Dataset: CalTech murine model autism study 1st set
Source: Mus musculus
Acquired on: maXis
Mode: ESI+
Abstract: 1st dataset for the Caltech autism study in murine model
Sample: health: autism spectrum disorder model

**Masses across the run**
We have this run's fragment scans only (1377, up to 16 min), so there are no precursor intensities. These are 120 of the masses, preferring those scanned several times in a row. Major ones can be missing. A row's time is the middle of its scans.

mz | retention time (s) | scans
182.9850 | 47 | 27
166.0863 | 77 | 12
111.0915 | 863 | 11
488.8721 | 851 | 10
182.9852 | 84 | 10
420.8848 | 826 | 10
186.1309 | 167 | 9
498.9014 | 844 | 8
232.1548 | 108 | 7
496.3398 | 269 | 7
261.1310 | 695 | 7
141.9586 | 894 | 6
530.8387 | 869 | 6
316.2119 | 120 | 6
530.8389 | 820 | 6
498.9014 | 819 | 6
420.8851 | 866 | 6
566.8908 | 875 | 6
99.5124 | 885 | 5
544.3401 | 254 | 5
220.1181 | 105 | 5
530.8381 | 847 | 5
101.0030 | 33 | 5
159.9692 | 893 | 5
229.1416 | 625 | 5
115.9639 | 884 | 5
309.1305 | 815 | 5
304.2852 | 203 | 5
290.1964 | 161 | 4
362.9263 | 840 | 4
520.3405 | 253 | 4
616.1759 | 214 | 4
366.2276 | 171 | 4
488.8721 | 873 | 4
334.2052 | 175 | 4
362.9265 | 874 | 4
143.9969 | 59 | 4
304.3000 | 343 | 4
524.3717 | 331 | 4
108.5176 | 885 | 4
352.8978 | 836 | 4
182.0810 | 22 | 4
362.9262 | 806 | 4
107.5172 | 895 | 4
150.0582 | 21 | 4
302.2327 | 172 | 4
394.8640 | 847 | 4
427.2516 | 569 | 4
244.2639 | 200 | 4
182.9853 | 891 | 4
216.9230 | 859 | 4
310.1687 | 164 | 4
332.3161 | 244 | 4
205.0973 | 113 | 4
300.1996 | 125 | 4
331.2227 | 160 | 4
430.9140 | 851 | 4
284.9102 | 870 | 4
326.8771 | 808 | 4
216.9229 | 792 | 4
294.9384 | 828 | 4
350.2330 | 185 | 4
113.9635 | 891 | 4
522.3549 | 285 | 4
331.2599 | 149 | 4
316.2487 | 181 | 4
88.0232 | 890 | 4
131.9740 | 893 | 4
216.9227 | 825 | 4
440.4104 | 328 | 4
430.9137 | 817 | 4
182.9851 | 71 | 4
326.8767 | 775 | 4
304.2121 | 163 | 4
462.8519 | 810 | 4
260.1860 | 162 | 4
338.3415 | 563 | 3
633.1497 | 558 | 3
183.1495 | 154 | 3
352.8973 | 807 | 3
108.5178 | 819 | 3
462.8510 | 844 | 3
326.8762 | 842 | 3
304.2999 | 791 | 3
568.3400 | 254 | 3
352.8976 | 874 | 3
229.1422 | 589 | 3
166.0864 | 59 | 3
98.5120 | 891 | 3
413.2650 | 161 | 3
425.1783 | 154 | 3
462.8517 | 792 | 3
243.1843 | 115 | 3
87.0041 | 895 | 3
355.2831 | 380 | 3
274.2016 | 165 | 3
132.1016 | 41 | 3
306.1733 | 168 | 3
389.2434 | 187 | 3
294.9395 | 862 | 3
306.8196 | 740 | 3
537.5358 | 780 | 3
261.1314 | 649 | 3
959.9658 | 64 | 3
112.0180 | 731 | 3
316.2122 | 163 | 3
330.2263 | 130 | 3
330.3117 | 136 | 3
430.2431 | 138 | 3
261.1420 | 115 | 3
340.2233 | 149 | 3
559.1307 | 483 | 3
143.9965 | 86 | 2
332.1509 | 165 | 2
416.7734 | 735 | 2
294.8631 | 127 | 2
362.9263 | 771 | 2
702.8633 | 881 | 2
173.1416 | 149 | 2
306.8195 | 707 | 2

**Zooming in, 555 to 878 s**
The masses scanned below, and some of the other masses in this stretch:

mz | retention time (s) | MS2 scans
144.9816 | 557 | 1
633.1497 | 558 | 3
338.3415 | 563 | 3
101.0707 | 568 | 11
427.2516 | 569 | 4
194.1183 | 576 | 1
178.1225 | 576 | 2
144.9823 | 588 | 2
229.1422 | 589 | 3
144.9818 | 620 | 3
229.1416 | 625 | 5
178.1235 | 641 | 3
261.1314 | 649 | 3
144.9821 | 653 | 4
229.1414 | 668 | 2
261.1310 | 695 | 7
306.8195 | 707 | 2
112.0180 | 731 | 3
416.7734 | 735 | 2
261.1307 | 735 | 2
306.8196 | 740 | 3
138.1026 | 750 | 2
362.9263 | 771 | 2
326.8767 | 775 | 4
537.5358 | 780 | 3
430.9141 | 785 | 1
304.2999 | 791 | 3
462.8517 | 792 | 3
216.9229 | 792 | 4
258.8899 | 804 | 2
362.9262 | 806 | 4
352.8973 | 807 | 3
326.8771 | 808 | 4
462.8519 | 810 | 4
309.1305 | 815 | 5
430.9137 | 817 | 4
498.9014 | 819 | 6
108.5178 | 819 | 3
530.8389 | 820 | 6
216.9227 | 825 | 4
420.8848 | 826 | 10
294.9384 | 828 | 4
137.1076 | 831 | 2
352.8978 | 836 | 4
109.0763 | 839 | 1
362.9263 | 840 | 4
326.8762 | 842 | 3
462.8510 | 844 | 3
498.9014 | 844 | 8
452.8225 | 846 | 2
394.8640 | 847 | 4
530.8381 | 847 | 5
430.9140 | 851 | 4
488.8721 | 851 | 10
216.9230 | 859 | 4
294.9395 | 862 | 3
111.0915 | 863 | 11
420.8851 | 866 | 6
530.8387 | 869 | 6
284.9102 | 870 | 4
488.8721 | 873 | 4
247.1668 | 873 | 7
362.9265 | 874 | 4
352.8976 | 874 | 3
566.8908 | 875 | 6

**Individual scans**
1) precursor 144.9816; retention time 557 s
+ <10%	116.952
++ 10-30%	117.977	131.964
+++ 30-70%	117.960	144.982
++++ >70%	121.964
Reads as inorganic or metal-containing ion. Estimated probability 0.80.

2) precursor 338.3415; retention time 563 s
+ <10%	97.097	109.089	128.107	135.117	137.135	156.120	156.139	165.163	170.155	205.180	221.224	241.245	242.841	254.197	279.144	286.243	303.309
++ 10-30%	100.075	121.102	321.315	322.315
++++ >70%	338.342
Ion formula probably C22H44NO+.

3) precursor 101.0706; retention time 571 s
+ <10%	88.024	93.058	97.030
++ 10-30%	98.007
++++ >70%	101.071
Ion C4H9N2O+, likely [M+H]+ of C4H8N2O; structure open.

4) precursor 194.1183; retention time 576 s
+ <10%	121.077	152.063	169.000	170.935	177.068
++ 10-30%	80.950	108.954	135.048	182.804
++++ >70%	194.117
Ion formula probably C11H16NO2+. This scan alone may not settle the call.

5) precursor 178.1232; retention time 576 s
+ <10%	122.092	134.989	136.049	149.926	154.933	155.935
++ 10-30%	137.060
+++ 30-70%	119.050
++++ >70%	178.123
Ion formula probably C11H16NO+. This scan alone may not settle the call.

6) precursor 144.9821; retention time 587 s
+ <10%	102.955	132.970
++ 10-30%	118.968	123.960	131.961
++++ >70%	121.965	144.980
Reads as inorganic or metal-containing ion. Estimated probability 0.80.

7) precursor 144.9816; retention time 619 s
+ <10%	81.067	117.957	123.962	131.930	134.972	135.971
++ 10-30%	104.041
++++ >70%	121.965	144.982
Reads as inorganic or metal-containing ion. Estimated probability 0.80.

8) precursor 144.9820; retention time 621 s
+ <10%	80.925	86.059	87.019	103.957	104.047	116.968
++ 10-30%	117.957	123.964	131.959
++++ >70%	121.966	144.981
Reads as inorganic or metal-containing ion. Estimated probability 0.80.

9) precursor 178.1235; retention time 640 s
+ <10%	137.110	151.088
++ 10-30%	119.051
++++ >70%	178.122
Ion formula probably C11H16NO+. This scan alone may not settle the call.

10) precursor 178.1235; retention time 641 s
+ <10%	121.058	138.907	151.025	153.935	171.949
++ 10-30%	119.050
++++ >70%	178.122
Ion formula C11H16NO+; adduct and structure open. This scan alone may not settle the call.

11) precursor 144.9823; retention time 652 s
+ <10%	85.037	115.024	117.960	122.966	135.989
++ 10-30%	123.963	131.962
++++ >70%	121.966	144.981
Reads as inorganic or metal-containing ion. Estimated probability 0.80.

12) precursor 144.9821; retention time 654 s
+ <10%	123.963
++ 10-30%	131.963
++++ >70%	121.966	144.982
Reads as inorganic or metal-containing ion. Estimated probability 0.80.

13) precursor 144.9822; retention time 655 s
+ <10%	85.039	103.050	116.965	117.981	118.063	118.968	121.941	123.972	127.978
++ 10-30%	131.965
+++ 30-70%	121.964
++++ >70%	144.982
Reads as inorganic or metal-containing ion. Estimated probability 0.80.

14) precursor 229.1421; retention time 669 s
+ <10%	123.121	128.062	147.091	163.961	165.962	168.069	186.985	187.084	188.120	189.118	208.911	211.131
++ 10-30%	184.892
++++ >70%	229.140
Neutral losses: H2O to 211.131.

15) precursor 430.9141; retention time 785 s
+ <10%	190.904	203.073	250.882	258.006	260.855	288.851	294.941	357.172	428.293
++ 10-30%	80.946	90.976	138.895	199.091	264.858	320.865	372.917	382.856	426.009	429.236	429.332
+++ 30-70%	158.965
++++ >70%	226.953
Reads as salt cluster ion. This scan alone may not settle the call. Estimated probability 0.75.

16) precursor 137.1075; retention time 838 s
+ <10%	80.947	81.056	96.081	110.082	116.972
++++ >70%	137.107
Ion formula C8H13N2+; adduct and structure open. Estimated probability 1.00.
Annotated peaks: 137.107: C8H13N2+ precursor | 96.081: C6H10N+ (loss of C2H3N)

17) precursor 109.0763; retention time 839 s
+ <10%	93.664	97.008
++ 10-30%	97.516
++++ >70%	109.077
Ion formula probably C6H9N2+. May be an in-source fragment.

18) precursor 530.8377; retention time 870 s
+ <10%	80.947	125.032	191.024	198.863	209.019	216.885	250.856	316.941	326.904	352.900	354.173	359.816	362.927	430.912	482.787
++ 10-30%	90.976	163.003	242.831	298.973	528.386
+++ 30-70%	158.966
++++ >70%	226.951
Reads as inorganic or metal-containing ion. This scan alone may not settle the call. Estimated probability 0.75.

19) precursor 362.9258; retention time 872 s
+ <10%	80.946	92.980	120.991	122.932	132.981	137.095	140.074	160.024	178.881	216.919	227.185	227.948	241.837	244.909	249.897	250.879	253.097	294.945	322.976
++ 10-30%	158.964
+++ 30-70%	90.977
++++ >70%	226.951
Reads as salt cluster ion. Estimated probability 0.80.

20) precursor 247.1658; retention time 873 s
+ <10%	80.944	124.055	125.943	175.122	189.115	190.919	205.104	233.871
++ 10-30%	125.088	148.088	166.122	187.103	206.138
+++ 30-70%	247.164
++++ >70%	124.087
Ion formula probably C12H19N6+. This scan alone may not settle the call. Estimated probability 0.90.
Annotated peaks: 247.164: C12H19N6+ precursor | 206.138: C10H16N5+ (loss of C2H3N) | 124.087: C6H10N3+ (loss of C6H9N3)

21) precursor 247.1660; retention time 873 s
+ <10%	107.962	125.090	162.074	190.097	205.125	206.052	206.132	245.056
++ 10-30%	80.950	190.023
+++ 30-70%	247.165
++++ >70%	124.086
Ion formula probably C12H19N6+. This scan alone may not settle the call. Estimated probability 0.90.
Annotated peaks: 247.165: C12H19N6+ precursor | 124.086: C6H10N3+ (loss of C6H9N3)

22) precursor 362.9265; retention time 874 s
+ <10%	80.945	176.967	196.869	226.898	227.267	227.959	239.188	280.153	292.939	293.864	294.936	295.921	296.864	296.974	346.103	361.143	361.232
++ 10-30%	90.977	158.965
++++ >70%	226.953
Reads as salt cluster ion. Estimated probability 0.80.

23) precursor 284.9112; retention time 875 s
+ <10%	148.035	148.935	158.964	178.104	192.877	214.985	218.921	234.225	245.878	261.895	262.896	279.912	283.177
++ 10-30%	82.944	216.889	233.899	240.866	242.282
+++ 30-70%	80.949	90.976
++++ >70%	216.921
Reads as inorganic or metal-containing ion. Estimated probability 0.80.

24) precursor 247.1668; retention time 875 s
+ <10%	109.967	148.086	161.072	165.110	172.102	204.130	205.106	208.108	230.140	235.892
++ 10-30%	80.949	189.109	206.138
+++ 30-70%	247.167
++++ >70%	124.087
Ion formula C12H19N6+; adduct and structure open. This scan alone may not settle the call. Estimated probability 0.97.
Annotated peaks: 247.167: C12H19N6+ precursor | 230.140: C12H16N5+ (loss of NH3) | 148.086: C8H10N3+ (loss of C4H9N3) | 124.087: C6H10N3+ (loss of C6H9N3)

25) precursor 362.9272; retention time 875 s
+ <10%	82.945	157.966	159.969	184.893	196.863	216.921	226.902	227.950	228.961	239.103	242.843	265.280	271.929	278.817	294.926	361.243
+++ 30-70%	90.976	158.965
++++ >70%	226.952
Reads as salt cluster ion. Estimated probability 0.80.

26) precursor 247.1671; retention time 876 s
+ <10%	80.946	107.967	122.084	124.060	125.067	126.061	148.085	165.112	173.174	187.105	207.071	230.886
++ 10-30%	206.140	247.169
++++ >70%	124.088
Ion formula probably C12H19N6+. This scan alone may not settle the call.

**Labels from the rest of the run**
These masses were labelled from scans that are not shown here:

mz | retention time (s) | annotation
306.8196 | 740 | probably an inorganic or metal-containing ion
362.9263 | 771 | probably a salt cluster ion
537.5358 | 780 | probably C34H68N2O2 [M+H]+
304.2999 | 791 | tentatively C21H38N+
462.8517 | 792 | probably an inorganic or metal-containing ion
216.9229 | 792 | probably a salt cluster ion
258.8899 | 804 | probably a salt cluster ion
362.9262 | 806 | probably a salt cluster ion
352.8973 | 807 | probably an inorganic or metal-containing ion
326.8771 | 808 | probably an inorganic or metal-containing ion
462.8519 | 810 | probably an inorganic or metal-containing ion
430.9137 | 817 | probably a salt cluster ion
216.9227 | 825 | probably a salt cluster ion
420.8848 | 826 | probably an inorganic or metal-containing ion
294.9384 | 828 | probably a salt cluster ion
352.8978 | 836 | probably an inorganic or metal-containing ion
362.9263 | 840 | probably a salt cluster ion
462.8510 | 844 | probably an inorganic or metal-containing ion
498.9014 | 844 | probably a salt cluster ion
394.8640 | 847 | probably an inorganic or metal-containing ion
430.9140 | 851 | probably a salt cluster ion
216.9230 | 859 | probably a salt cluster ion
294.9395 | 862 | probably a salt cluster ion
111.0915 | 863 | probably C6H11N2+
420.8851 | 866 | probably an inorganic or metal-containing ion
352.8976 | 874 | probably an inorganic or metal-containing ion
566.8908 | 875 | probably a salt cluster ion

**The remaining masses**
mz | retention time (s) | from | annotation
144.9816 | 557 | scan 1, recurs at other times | probably an inorganic or metal-containing ion (perhaps background, or a peak's tail)
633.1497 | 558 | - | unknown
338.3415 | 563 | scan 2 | tentatively C22H44NO+
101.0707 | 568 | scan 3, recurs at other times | probably C4H8N2O [M+H]+ (perhaps background, or a peak's tail)
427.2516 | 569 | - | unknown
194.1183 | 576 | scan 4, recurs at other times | tentatively C11H16NO2+ (perhaps background, or a peak's tail)
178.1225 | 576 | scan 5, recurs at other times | tentatively C11H16NO+ (perhaps background, or a peak's tail)
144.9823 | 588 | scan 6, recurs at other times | probably an inorganic or metal-containing ion (perhaps background, or a peak's tail)
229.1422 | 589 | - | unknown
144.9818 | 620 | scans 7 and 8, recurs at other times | probably an inorganic or metal-containing ion (perhaps background, or a peak's tail)
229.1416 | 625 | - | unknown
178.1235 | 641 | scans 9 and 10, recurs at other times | tentatively C11H16NO+ (perhaps background, or a peak's tail)
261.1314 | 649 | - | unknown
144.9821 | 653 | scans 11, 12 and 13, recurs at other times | probably an inorganic or metal-containing ion (perhaps background, or a peak's tail)
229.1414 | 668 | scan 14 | unknown
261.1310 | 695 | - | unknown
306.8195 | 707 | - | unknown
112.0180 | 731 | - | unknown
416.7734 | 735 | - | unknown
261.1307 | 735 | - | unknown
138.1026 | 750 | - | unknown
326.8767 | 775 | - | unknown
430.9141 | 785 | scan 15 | probably a salt cluster ion
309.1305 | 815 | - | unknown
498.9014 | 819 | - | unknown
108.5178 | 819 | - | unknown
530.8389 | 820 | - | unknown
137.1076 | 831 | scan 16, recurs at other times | C8H13N2+ (perhaps background, or a peak's tail)
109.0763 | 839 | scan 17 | tentatively C6H9N2+
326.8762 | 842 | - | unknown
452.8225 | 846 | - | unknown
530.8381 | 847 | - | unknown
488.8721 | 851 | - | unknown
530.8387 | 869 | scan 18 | probably an inorganic or metal-containing ion
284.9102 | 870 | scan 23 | probably an inorganic or metal-containing ion
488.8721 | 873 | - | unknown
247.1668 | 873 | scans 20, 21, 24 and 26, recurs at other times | tentatively C12H19N6+ (perhaps background, or a peak's tail)
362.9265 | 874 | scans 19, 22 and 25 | probably a salt cluster ion